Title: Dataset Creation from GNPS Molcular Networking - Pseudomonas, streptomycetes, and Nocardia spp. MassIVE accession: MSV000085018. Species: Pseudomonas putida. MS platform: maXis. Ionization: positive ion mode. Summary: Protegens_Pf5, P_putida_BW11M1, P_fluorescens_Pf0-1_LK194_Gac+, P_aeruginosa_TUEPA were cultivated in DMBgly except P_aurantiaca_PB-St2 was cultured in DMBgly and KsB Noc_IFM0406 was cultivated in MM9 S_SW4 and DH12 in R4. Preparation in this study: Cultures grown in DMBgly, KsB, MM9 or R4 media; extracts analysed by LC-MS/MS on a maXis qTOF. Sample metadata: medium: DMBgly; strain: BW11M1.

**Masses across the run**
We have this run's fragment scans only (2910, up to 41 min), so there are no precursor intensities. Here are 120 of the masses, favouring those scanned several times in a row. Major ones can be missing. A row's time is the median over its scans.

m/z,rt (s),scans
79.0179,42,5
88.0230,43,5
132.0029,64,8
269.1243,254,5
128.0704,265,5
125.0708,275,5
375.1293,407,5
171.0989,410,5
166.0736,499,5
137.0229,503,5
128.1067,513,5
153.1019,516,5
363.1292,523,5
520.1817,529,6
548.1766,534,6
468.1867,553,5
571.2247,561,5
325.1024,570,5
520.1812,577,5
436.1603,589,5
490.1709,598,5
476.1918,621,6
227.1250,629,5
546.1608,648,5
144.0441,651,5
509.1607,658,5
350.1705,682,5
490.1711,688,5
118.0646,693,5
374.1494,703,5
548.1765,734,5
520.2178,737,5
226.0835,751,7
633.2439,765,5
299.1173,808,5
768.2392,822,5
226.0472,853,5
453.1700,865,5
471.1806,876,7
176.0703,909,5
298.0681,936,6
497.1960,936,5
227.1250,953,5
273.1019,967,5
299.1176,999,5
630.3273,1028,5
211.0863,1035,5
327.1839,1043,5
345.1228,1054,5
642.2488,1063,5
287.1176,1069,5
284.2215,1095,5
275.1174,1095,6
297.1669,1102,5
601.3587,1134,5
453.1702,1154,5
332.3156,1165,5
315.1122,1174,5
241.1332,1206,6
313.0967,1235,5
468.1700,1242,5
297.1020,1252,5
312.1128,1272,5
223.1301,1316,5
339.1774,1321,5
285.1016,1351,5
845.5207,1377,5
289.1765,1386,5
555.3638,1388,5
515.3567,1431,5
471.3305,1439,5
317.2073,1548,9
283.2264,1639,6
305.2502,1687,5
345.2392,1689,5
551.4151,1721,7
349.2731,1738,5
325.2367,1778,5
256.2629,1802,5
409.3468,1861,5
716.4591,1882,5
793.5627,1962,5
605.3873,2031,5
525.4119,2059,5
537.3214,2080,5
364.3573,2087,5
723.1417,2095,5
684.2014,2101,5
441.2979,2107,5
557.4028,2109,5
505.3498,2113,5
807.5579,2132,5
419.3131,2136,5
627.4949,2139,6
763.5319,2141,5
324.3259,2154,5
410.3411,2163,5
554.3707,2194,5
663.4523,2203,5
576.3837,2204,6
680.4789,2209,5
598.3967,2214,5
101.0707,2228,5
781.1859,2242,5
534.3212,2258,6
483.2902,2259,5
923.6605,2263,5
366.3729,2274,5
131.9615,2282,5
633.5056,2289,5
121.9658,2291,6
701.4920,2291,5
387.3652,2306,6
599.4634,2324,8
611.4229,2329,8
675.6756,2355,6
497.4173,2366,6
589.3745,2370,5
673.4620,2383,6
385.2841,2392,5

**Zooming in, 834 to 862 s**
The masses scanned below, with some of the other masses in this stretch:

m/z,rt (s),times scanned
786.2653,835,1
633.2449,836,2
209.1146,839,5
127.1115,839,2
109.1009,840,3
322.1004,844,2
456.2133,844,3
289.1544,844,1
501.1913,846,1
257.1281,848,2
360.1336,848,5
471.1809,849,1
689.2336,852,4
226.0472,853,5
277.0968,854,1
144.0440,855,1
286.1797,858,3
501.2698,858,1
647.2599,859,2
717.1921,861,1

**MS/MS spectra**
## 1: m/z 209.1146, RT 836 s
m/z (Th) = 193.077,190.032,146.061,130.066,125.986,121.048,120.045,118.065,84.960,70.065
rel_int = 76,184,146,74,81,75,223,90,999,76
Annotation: Ion formula probably C10H18NaO3+. The call may need more than this one scan. Some main peaks are unassigned, so the spectrum may be mixed.

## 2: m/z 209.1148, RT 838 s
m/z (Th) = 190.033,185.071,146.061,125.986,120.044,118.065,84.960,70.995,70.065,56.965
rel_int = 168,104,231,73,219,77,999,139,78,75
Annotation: Ion formula probably C10H18NaO3+. The call may need more than this one scan. Some main peaks are unassigned, so the spectrum may be mixed.

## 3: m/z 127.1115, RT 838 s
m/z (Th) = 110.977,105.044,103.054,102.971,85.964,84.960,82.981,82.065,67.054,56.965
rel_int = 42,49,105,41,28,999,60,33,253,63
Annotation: Ion C8H15O+, likely [M+H]+ of C8H14O; structure open. Some main peaks are unassigned, so the spectrum may be mixed.

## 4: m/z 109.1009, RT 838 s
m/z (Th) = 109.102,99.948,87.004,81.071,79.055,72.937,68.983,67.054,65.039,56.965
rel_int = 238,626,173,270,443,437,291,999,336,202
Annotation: Ion formula C8H13+; adduct and structure open.

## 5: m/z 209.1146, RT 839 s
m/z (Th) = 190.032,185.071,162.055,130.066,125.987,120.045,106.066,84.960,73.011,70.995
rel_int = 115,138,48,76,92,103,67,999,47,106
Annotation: Ion formula probably C10H18NaO3+. The call may need more than this one scan. Some main peaks are unassigned, so the spectrum may be mixed.

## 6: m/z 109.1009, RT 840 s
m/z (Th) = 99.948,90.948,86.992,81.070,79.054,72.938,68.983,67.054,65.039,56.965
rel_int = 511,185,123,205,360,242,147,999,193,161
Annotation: Ion formula C8H13+; adduct and structure open. (p = 0.94).
Peak assignments:
- 81.070: C6H9+
- 79.054: C6H7+
- 67.054: C5H7+
- 65.039: C5H5+

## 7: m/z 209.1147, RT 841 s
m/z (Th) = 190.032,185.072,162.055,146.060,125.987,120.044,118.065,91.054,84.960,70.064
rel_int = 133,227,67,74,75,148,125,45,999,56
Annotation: Ion formula probably C10H18NaO3+. The call may need more than this one scan. Some main peaks are unassigned, so the spectrum may be mixed.

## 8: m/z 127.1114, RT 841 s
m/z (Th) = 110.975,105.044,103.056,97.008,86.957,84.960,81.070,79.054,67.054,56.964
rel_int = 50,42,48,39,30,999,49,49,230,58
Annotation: Ion C8H15O+, likely [M+H]+ of C8H14O; structure open. Some main peaks are unassigned, so the spectrum may be mixed.

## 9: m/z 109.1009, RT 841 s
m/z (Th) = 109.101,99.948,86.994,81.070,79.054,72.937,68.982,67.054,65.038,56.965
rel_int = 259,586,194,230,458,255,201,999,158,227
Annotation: Ion formula C8H13+; adduct and structure open.

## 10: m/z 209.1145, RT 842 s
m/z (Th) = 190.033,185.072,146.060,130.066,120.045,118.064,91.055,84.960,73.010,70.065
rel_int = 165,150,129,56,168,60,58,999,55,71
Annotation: Ion formula probably C10H18NaO3+. The call may need more than this one scan. Some main peaks are unassigned, so the spectrum may be mixed.

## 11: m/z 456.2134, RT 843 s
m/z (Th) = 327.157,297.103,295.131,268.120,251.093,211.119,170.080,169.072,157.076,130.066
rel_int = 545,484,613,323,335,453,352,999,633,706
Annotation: Ion formula probably C25H26N7O2+. (p = 0.78).
Peak assignments:
- 327.157: C16H19N6O2+
- 297.103: C20H13N2O+
- 295.131: C15H15N6O+
- 268.120: C14H14N5O+
- 251.093: C14H11N4O+
- 211.119: C9H15N4O2+
- 170.080: C6H10N4O2+•
- 169.072: C6H9N4O2+
- 157.076: C10H9N2+
- 130.066: C9H8N+

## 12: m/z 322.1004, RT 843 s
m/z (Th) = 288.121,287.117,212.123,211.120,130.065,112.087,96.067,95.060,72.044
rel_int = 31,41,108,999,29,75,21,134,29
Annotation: Low-mass fragments fit 112.087 C5H10N3+, 95.060 C5H7N2+.

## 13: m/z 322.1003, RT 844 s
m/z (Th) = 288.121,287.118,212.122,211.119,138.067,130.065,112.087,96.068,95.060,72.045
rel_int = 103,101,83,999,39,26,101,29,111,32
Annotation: Low-mass fragments fit 112.087 C5H10N3+, 95.060 C5H7N2+.

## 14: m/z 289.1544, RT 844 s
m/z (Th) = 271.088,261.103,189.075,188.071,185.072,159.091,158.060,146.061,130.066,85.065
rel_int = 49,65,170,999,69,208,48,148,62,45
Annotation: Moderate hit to Trp-C5:0, c1cccc2c(CC(NC(=O)CCCC)C(=O)O)c[nH]c12; C16H20N2O3 as [M+H]+. The formula is firmer than the structure.
Peak assignments:
- 188.071: C11H10NO2+
- 159.091: C10H11N2+
- 146.061: C9H8NO+
- 130.066: C9H8N+
- 85.065: C5H9O+

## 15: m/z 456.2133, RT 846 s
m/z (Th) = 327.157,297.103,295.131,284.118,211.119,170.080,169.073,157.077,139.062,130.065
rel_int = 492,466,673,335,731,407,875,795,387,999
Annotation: Ion formula probably C25H26N7O2+. (p = 0.78).
Peak assignments:
- 327.157: C16H19N6O2+
- 297.103: C20H13N2O+
- 295.131: C15H15N6O+
- 284.118: C19H14N3+
- 211.119: C9H15N4O2+
- 170.080: C6H10N4O2+•
- 169.073: C6H9N4O2+
- 157.077: C10H9N2+
- 139.062: C5H7N4O+
- 130.065: C9H8N+

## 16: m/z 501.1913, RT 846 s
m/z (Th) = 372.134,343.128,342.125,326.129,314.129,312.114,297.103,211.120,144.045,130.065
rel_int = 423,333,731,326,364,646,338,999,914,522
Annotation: Low-mass fragments fit 130.065 C9H8N+. Often a marker: 130.065 (indole methylene); isomers are possible.

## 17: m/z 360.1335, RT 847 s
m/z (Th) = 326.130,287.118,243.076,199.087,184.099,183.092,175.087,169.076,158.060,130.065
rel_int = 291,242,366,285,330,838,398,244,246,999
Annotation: Ion formula C21H18N3O3+; adduct and structure open. (p = 0.97).
Peak assignments:
- 287.118: C19H15N2O+
- 243.076: C13H11N2O3+
- 199.087: C12H11N2O+
- 184.099: C12H12N2+•
- 183.092: C12H11N2+
- 175.087: C10H11N2O+
- 169.076: C11H9N2+
- 158.060: C10H8NO+
- 130.065: C9H8N+

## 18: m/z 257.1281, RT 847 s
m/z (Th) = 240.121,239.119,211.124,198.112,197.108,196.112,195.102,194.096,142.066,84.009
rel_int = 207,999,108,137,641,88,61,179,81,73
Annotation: Ion formula C15H17N2O2+; adduct and structure open. (p = 1.00).
Peak assignments:
- 239.119: C15H15N2O+
- 211.124: C14H15N2+
- 197.108: C13H13N2+
- 196.112: C14H14N+
- 194.096: C14H12N+
- 142.066: C10H8N+

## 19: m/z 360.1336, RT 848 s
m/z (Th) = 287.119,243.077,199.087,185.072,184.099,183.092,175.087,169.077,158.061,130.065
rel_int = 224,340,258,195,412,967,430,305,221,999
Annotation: Ion formula C21H18N3O3+; adduct and structure open. (p = 0.97).
Peak assignments:
- 287.119: C19H15N2O+
- 243.077: C13H11N2O3+
- 199.087: C12H11N2O+
- 185.072: C11H9N2O+
- 183.092: C12H11N2+
- 175.087: C10H11N2O+
- 169.077: C11H9N2+
- 158.061: C10H8NO+
- 130.065: C9H8N+

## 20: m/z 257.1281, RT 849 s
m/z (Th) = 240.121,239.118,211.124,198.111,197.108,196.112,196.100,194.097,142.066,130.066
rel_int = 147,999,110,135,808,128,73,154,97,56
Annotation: Ion formula C15H17N2O2+; adduct and structure open. (p = 1.00).
Peak assignments:
- 239.118: C15H15N2O+
- 197.108: C13H13N2+
- 196.112: C14H14N+
- 194.097: C14H12N+
- 142.066: C10H8N+
- 130.066: C9H8N+

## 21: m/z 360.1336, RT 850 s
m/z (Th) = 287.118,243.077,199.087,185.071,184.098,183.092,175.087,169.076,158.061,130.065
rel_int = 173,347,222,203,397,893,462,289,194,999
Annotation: Ion C21H18N3O3+, likely [M+H]+ of C21H17N3O3; structure open. (p = 0.93).
Peak assignments:
- 287.118: C19H15N2O+
- 243.077: C13H11N2O3+
- 199.087: C12H11N2O+
- 185.071: C11H9N2O+
- 183.092: C12H11N2+
- 175.087: C10H11N2O+
- 169.076: C11H9N2+
- 158.061: C10H8NO+
- 130.065: C9H8N+

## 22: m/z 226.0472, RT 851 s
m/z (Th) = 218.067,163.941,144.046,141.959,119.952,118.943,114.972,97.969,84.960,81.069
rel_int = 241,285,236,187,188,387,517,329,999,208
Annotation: Not annotated.

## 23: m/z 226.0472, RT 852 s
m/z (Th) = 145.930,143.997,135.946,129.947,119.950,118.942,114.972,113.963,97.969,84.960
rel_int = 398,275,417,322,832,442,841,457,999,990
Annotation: Likely inorganic or metal-containing ion. (p = 0.65)

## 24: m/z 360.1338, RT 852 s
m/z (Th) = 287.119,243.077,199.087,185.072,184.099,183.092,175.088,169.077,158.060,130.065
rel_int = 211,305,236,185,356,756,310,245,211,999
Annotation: Ion C21H18N3O3+, likely [M+H]+ of C21H17N3O3; structure open. (p = 0.93).
Peak assignments:
- 287.119: C19H15N2O+
- 243.077: C13H11N2O3+
- 199.087: C12H11N2O+
- 185.072: C11H9N2O+
- 184.099: C12H12N2+•
- 183.092: C12H11N2+
- 169.077: C11H9N2+
- 158.060: C10H8NO+
- 130.065: C9H8N+

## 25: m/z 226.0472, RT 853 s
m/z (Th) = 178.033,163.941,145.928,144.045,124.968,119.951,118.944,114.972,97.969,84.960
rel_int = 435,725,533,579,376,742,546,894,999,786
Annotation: No confident match or formula.

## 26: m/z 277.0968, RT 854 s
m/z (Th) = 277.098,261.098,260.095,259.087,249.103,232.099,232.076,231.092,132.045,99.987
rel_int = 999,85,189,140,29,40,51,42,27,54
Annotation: Ion C17H13N2O2+, likely [M+H]+ of C17H12N2O2; structure open. (p = 0.82).
Peak assignments:
- 277.098: C17H13N2O2+ precursor
- 260.095: C17H12N2O+•
- 259.087: C17H11N2O+
- 249.103: C16H13N2O+
- 232.099: C16H12N2+•
- 232.076: C16H10NO+
- 231.092: C16H11N2+
- 132.045: C8H6NO+

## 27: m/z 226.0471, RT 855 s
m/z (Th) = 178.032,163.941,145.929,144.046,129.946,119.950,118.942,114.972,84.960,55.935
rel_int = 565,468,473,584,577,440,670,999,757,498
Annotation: No annotation.

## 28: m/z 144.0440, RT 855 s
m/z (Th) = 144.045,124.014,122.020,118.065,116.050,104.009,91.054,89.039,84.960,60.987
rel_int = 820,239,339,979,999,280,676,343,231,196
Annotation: Ion formula C9H6NO+; adduct and structure open. Some main peaks are unassigned, so the spectrum may be mixed.

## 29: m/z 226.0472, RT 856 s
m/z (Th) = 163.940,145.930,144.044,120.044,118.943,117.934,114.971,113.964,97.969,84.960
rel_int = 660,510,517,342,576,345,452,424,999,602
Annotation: Unknown.

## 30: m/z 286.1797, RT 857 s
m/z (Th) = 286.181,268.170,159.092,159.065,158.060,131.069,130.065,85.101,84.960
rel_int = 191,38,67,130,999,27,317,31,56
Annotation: Ion C18H24NO2+, likely [M+H]+ of C18H23NO2; structure open. (p = 0.90). Likely class: Indoles and derivatives.
Peak assignments:
- 286.181: C18H24NO2+ precursor
- 158.060: C10H8NO+
- 130.065: C9H8N+

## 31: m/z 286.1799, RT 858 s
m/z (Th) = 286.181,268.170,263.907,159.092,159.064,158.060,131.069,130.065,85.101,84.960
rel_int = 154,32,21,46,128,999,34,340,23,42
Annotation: Ion C18H24NO2+, likely [M+H]+ of C18H23NO2; structure open. (p = 0.90).
Peak assignments:
- 286.181: C18H24NO2+ precursor
- 158.060: C10H8NO+
- 130.065: C9H8N+

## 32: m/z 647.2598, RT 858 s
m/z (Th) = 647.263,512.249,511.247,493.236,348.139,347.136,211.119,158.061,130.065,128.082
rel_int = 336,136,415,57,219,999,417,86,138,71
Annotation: Low-mass fragments fit 130.065 C9H8N+, 128.082 C5H10N3O+. Candidate ion formulas, none certain: C22H40N8NaO13+ 0.18.

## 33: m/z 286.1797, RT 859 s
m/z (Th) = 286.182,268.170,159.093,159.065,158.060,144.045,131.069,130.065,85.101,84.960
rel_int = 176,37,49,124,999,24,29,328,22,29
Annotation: Ion C18H24NO2+, likely [M+H]+ of C18H23NO2; structure open. (p = 0.90).
Peak assignments:
- 286.182: C18H24NO2+ precursor
- 158.060: C10H8NO+
- 130.065: C9H8N+

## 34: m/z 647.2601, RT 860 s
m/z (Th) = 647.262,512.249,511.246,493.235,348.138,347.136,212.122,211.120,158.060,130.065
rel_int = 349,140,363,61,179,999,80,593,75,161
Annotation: Low-mass fragments fit 130.065 C9H8N+. Often a marker: 130.065 (indole methylene); isomers are possible. Candidate ion formulas, none certain: C27H43N4O12S+ 0.09.

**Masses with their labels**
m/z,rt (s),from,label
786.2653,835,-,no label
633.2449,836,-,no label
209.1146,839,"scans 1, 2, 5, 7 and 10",tentatively C10H18NaO3+ (the spectrum may be mixed)
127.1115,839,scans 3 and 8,probably C8H14O [M+H]+ (the spectrum may be mixed)
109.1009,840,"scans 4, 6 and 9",probably C8H13+
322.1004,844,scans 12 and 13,no label
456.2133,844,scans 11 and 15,tentatively C25H26N7O2+
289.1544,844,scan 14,"tentatively Trp-C5:0 or an isomer, C16H20N2O3 [M+H]+"
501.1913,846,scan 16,no label
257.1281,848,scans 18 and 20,C15H17N2O2+
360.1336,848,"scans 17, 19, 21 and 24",probably C21H17N3O3 [M+H]+
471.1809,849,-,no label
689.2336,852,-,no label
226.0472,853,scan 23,probably an inorganic or metal-containing ion
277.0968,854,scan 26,probably C17H12N2O2 [M+H]+
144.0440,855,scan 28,probably C9H6NO+ (the spectrum may be mixed)
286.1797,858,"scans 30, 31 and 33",probably C18H23NO2 [M+H]+
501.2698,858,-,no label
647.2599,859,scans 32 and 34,no label
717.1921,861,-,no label